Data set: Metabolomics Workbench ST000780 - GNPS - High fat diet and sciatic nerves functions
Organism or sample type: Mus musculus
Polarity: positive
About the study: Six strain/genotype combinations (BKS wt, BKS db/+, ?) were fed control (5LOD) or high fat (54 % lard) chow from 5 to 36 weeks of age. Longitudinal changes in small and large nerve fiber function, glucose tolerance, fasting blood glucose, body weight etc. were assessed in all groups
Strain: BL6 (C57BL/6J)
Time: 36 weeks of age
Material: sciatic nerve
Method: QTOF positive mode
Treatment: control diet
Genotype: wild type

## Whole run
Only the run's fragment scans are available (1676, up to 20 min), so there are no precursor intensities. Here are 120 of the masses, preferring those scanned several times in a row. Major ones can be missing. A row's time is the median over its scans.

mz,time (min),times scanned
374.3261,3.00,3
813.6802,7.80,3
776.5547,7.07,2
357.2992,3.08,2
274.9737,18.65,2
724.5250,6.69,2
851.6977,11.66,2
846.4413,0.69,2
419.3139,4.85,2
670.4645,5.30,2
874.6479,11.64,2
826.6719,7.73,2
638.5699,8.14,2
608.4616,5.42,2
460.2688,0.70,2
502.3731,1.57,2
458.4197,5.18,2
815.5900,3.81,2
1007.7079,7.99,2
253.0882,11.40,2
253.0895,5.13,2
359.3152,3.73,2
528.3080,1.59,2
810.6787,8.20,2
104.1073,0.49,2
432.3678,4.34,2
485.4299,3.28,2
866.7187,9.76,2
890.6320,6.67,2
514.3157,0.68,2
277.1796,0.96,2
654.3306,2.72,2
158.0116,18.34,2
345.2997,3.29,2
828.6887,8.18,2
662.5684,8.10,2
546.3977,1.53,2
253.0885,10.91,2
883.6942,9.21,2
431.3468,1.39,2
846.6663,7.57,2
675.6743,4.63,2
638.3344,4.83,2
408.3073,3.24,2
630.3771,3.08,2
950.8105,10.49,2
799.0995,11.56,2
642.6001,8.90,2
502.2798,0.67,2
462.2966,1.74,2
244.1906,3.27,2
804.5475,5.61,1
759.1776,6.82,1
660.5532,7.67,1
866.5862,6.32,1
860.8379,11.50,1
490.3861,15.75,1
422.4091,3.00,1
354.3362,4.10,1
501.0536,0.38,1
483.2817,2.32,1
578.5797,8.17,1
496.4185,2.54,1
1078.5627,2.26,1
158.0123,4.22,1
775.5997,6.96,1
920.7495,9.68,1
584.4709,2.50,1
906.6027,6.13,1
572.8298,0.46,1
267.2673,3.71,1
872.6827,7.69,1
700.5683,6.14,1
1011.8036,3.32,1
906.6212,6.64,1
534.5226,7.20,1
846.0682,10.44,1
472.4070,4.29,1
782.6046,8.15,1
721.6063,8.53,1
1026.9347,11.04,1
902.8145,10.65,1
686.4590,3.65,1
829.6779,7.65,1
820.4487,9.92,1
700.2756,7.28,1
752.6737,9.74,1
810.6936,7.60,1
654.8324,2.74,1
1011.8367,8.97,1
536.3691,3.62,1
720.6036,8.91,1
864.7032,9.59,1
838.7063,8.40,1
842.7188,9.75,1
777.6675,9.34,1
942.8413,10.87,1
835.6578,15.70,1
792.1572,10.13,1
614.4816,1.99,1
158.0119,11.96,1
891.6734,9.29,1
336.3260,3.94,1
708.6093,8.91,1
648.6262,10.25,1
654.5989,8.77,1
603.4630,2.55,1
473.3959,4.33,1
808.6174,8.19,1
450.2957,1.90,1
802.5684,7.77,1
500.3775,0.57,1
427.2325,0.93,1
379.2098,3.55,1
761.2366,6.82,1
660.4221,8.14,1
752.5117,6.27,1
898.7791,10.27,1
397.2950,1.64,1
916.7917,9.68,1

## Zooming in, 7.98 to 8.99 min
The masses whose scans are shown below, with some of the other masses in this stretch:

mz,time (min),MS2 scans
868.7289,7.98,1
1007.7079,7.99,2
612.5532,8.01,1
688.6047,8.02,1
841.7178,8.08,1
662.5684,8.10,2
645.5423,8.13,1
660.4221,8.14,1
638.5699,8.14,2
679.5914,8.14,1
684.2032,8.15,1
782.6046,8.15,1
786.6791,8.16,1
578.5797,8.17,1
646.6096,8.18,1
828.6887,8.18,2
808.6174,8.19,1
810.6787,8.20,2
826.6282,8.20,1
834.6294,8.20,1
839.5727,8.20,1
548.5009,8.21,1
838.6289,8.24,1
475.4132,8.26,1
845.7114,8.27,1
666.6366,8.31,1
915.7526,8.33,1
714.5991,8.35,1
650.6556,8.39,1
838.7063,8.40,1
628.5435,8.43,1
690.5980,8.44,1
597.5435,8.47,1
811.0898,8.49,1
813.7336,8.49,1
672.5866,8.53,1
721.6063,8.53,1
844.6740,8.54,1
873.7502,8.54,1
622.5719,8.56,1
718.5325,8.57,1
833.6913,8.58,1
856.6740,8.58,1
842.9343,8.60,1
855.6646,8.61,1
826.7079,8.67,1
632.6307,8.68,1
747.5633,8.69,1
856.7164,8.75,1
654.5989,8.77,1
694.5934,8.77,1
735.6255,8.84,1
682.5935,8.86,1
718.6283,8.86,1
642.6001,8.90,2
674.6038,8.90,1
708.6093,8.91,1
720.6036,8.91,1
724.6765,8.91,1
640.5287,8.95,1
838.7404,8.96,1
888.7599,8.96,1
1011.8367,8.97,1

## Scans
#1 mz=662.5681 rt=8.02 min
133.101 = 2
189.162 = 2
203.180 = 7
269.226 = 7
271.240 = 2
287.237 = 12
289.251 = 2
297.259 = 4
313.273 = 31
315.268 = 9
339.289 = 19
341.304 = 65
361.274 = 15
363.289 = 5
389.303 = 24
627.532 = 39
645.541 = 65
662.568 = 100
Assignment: [M+NH4]+ of DG 38:4, C41H72O5 (rule-based lipid annotation). Only the total of carbons and double bonds is known.
Peak assignments:
- 662.568: C41H76NO5+ (precursor)
- 645.541: C41H73O5+ (loss of NH3)
- 627.532: C41H71O4+ (loss of H2O + NH3)
- 389.303: C25H41O3+
- 363.289: C23H39O3+
- 361.274: C23H37O3+
- 341.304: C21H41O3+
- 339.289: C21H39O3+
- 315.268: C22H35O+
- 313.273: C19H37O3+
- 297.259: C22H33+
- 287.237: C20H31O+
- 269.226: C20H29+
- 203.180: C15H23+

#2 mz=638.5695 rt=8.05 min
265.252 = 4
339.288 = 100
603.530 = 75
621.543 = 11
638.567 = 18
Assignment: DG 18:1_18:1, C39H72O5, [M+NH4]+; diacylglycerol by its class-specific fragments.
Peak assignments:
- 638.567: C39H76NO5+ (precursor)
- 621.543: C39H73O5+ (loss of NH3)
- 339.288: C21H39O3+

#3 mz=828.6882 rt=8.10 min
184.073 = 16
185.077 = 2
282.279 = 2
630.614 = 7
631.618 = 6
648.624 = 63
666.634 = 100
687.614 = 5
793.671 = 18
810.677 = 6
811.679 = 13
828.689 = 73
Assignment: Likely formula C48H93NO9 ([M+H]+, ion C48H94NO9+).
Peak assignments:
- 828.689: C48H94NO9+ (precursor)
- 810.677: C48H92NO8+ (loss of H2O)
- 687.614: C41H83O7+
- 648.624: C42H82NO3+
- 631.618: C46H79+
- 630.614: C42H80NO2+

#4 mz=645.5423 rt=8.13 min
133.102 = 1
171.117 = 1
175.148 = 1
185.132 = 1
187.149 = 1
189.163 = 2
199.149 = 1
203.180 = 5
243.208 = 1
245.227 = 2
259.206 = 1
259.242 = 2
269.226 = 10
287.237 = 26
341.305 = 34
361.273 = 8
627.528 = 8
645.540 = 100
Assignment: Elutes with scan 1, and together they fit one molecule, C41H72O5, as [M+NH4]+ there and [M+H]+ here. The ion is then C41H73O5+.
Peak assignments:
- 645.540: C41H73O5+ (precursor)
- 361.273: C23H37O3+
- 341.305: C21H41O3+
- 287.237: C20H31O+
- 269.226: C20H29+
- 259.242: C19H31+
- 245.227: C18H29+
- 203.180: C15H23+
- 189.163: C14H21+
- 185.132: C14H17+
- 175.148: C13H19+

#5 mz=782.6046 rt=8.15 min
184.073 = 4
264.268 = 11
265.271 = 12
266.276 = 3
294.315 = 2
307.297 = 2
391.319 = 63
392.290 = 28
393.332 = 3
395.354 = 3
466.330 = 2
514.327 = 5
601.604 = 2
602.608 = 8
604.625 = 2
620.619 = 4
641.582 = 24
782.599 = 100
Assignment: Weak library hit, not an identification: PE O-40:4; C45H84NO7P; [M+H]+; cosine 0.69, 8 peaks. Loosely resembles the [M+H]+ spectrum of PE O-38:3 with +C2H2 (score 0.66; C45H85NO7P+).

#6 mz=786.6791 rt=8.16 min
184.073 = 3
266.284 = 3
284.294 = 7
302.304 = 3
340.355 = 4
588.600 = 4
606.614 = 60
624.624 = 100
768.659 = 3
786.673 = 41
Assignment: C46H91NO8, [M+H]+: HexCer 40:0;O2 or an isomer (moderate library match). Sum composition; the individual chains are not resolved.
Peak assignments:
- 302.304: C18H40NO2+
- 284.294: C18H38NO+
- 266.284: C18H36N+

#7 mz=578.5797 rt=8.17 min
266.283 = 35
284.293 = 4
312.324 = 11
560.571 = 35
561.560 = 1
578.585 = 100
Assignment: Composition C38H76NO2+; not identified further.
Peak assignments:
- 578.585: C38H76NO2+ (precursor)
- 312.324: C20H42NO+
- 284.293: C18H38NO+
- 266.283: C18H36N+

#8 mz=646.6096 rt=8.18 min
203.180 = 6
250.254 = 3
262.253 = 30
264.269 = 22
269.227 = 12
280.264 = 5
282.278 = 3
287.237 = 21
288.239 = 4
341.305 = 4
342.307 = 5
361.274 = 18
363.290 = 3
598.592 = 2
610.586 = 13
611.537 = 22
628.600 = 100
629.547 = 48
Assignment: Likely formula C42H79NO3 ([M+H]+, ion C42H80NO3+).
Peak assignments:
- 628.600: C42H78NO2+ (loss of H2O)
- 341.305: C21H41O3+
- 287.237: C20H31O+
- 280.264: C18H34NO+
- 269.227: C20H29+
- 264.269: C18H34N+
- 262.253: C18H32N+
- 203.180: C15H23+

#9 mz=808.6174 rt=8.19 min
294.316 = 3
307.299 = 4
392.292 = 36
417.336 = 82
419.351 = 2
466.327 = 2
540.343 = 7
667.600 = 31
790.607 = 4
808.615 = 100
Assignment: Tentative: PE O-42:5 (C47H86NO7P, [M+H]+). Belongs to ether phosphatidylethanolamine.
Peak assignments:
- 808.615: C47H87NO7P+ (precursor)
- 466.327: C23H49NO6P+
- 417.336: C27H45O3+
- 307.299: C21H39O+
- 294.316: C20H40N+

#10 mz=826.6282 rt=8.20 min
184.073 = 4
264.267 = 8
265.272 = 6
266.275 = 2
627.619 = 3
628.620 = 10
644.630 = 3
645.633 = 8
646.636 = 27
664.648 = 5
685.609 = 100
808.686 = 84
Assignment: PE 42:3, C47H88NO8P, [M+H]+; phosphatidylethanolamine by its class-specific fragments. Sum composition; the individual chains are not resolved.
Peak assignments:
- 264.267: C18H34N+

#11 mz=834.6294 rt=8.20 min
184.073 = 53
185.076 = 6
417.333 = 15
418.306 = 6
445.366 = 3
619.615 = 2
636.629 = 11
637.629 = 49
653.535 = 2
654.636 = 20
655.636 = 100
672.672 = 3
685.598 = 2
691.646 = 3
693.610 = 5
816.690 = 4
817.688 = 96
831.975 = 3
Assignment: Precursor ion composition C49H89NO7P+; no structure assigned.
Peak assignments:
- 637.629: C45H81O+
- 636.629: C41H82NO3+
- 418.306: C22H45NO4P+
- 417.333: C27H45O3+
- 184.073: C5H15NO4P+

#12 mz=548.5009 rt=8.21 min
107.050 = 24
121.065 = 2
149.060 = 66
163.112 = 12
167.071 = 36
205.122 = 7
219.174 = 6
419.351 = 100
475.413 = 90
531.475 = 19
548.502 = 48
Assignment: Composition C35H66NO3+; not identified further. Likely class: Fatty Acyls.
Peak assignments:
- 548.502: C35H66NO3+ (precursor)
- 531.475: C35H63O3+ (loss of NH3)
- 475.413: C31H55O3+ (loss of C4H11N)
- 419.351: C27H47O3+
- 219.174: C15H23O+
- 205.122: C13H17O2+
- 167.071: C9H11O3+
- 163.112: C11H15O+
- 149.060: C9H9O2+
- 107.050: C7H7O+

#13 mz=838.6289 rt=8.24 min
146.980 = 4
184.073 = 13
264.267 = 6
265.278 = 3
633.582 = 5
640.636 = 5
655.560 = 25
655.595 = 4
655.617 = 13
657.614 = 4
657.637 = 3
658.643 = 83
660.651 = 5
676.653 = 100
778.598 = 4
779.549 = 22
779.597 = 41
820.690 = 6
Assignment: Likely the lipid PC 38:1 (C46H90NO8P, [M+Na]+).
Peak assignments:
- 655.617: C41H84O3P+

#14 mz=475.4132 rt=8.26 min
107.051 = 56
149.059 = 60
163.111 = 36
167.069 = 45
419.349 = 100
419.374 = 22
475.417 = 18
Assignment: [M+H]+ of C31H54O3; a weak lead is octadecyl 3-(3-tert-butyl-4-hydroxyphenyl)propanoate, CCCCCCCCCCCCCCCCCCOC(=O)CCc1ccc(O)c(C(C)(C)C)c1 or something close to it. Likely class: Fatty Acyls.
Peak assignments:
- 475.417: C31H55O3+ (precursor)
- 419.349: C27H47O3+ (loss of C4H8)
- 167.069: C9H11O3+
- 163.111: C11H15O+
- 149.059: C9H9O2+

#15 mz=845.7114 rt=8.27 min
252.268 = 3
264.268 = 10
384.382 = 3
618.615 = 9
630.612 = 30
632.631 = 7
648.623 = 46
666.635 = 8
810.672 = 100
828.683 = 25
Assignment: Composition C48H97N2O9+; not identified further.

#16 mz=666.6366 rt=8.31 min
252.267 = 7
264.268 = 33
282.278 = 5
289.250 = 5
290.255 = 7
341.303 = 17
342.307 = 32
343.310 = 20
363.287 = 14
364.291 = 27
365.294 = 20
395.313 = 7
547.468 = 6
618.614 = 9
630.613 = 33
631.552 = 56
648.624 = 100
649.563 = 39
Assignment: Best ion formula, uncertain: C42H84NO4+. This scan alone may not settle the call.

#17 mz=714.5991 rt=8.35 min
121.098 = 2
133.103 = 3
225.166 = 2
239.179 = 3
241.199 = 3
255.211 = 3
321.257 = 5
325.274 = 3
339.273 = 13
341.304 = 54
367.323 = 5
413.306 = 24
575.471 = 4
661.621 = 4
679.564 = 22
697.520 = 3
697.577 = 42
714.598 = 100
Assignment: The fragments point to diacylglycerol: DG 18:0_24:6, C45H76O5, [M+NH4]+.
Peak assignments:
- 714.598: C45H80NO5+ (precursor)
- 697.577: C45H77O5+ (loss of NH3)
- 679.564: C45H75O4+ (loss of H2O + NH3)
- 575.471: C36H63O5+
- 413.306: C27H41O3+
- 367.323: C23H43O3+
- 341.304: C21H41O3+
- 325.274: C20H37O3+
- 321.257: C24H33+
- 255.211: C19H27+
- 239.179: C18H23+

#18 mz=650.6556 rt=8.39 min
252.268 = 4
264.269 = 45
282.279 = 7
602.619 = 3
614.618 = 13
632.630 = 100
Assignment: Formula candidates: C46H84N+ 0.56. The first would be C46H80 as [M+NH4]+.

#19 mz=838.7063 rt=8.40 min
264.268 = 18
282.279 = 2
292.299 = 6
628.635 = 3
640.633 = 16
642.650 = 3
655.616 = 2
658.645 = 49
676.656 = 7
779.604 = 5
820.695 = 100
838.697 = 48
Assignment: Composition C50H96NO8+; not identified further.

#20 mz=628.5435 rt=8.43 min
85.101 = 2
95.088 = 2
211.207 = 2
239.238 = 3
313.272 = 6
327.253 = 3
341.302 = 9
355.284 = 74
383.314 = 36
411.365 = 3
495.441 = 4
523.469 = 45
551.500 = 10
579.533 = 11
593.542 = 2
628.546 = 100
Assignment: Formula candidates: C37H74NO6+ 0.28.

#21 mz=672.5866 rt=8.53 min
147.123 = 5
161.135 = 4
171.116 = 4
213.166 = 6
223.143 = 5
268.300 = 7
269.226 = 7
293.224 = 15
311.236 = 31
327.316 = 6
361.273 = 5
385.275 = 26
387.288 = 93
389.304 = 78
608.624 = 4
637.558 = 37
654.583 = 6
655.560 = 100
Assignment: Composition C43H78NO4+; not identified further. Likely class: Glycerolipids.
Peak assignments:
- 654.583: C43H76NO3+ (loss of H2O)
- 637.558: C43H73O3+ (loss of H2O + NH3)
- 389.304: C25H41O3+
- 387.288: C25H39O3+
- 361.273: C23H37O3+
- 311.236: C22H31O+
- 293.224: C22H29+
- 269.226: C20H29+
- 268.300: C18H38N+
- 171.116: C13H15+

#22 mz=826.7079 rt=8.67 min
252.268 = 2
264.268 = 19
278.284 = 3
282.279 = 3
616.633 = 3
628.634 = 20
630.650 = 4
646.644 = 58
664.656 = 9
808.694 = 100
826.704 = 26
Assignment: Composition C49H96NO8+; not identified further.

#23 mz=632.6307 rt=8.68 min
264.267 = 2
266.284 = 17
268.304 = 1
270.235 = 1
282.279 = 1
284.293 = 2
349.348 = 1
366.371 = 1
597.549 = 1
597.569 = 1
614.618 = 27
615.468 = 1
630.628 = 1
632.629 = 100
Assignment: Composition C42H82NO2+; not identified further.

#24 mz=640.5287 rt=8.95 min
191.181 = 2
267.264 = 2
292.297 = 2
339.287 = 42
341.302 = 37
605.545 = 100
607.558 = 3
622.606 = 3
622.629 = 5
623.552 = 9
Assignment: Likely inorganic or metal-containing ion.

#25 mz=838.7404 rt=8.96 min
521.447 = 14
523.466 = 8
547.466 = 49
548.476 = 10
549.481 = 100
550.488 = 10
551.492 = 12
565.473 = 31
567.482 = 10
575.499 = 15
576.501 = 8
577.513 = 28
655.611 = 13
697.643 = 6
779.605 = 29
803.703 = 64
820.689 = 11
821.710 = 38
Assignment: Best ion formula, uncertain: C51H100NO7+.

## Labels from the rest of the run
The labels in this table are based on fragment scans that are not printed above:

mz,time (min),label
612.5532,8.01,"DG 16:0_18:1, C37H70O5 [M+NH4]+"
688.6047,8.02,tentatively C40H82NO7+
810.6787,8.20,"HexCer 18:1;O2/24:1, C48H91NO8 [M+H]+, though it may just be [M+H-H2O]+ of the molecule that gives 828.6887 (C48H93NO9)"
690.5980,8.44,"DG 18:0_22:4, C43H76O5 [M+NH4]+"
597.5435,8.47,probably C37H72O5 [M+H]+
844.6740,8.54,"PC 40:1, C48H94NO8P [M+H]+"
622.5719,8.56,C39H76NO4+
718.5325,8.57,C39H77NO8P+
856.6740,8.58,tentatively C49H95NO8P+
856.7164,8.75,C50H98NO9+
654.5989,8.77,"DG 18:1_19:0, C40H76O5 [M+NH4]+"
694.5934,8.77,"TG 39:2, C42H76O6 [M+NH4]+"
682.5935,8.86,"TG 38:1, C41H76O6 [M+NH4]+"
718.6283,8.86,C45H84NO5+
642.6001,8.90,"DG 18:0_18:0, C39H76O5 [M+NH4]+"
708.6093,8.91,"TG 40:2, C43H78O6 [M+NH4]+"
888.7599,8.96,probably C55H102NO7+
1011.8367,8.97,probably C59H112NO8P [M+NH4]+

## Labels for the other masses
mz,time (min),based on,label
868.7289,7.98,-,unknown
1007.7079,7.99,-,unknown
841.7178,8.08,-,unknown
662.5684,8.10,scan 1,"DG 38:4, C41H72O5 [M+NH4]+"
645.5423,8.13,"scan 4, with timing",probably [M+H]+ of the molecule that gives 662.5684 (DG 38:4)
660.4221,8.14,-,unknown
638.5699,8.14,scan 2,"DG 18:1_18:1, C39H72O5 [M+NH4]+"
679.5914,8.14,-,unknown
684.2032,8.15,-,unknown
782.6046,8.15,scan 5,unknown
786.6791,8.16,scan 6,"tentatively HexCer 40:0;O2 or an isomer, C46H91NO8 [M+H]+"
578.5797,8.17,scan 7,C38H76NO2+
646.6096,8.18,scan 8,probably C42H79NO3 [M+H]+
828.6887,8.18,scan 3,probably C48H93NO9 [M+H]+
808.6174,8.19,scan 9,"tentatively PE O-42:5 or an isomer, C47H86NO7P [M+H]+"
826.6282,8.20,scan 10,"PE 42:3, C47H88NO8P [M+H]+"
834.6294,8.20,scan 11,C49H89NO7P+
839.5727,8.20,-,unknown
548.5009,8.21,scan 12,C35H66NO3+
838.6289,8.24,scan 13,"likely PC 38:1, C46H90NO8P [M+Na]+"
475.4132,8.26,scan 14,"tentatively octadecyl 3-(3-tert-butyl-4-hydroxyphenyl)propanoate or an isomer, C31H54O3 [M+H]+, usually a lab contaminant"
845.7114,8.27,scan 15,probably C48H97N2O9+
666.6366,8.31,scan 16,tentatively C42H84NO4+
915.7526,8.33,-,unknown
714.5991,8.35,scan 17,"DG 18:0_24:6, C45H76O5 [M+NH4]+"
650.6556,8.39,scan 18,unknown
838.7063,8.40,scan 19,probably C50H96NO8+
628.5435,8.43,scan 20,unknown
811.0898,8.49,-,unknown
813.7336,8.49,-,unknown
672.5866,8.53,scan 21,C43H78NO4+
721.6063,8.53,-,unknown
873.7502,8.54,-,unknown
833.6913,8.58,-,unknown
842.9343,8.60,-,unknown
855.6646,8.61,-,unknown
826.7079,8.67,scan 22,probably C49H96NO8+
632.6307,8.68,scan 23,probably C42H82NO2+
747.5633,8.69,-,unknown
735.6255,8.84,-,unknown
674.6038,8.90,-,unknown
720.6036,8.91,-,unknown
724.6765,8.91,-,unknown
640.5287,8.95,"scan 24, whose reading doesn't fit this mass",unknown
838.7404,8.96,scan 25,tentatively C51H100NO7+

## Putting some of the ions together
- At 8.10 min, 2 masses probably come from one molecule, DG 38:4 (C41H72O5): 662.5684 [M+NH4]+ and 645.5423 [M+H]+.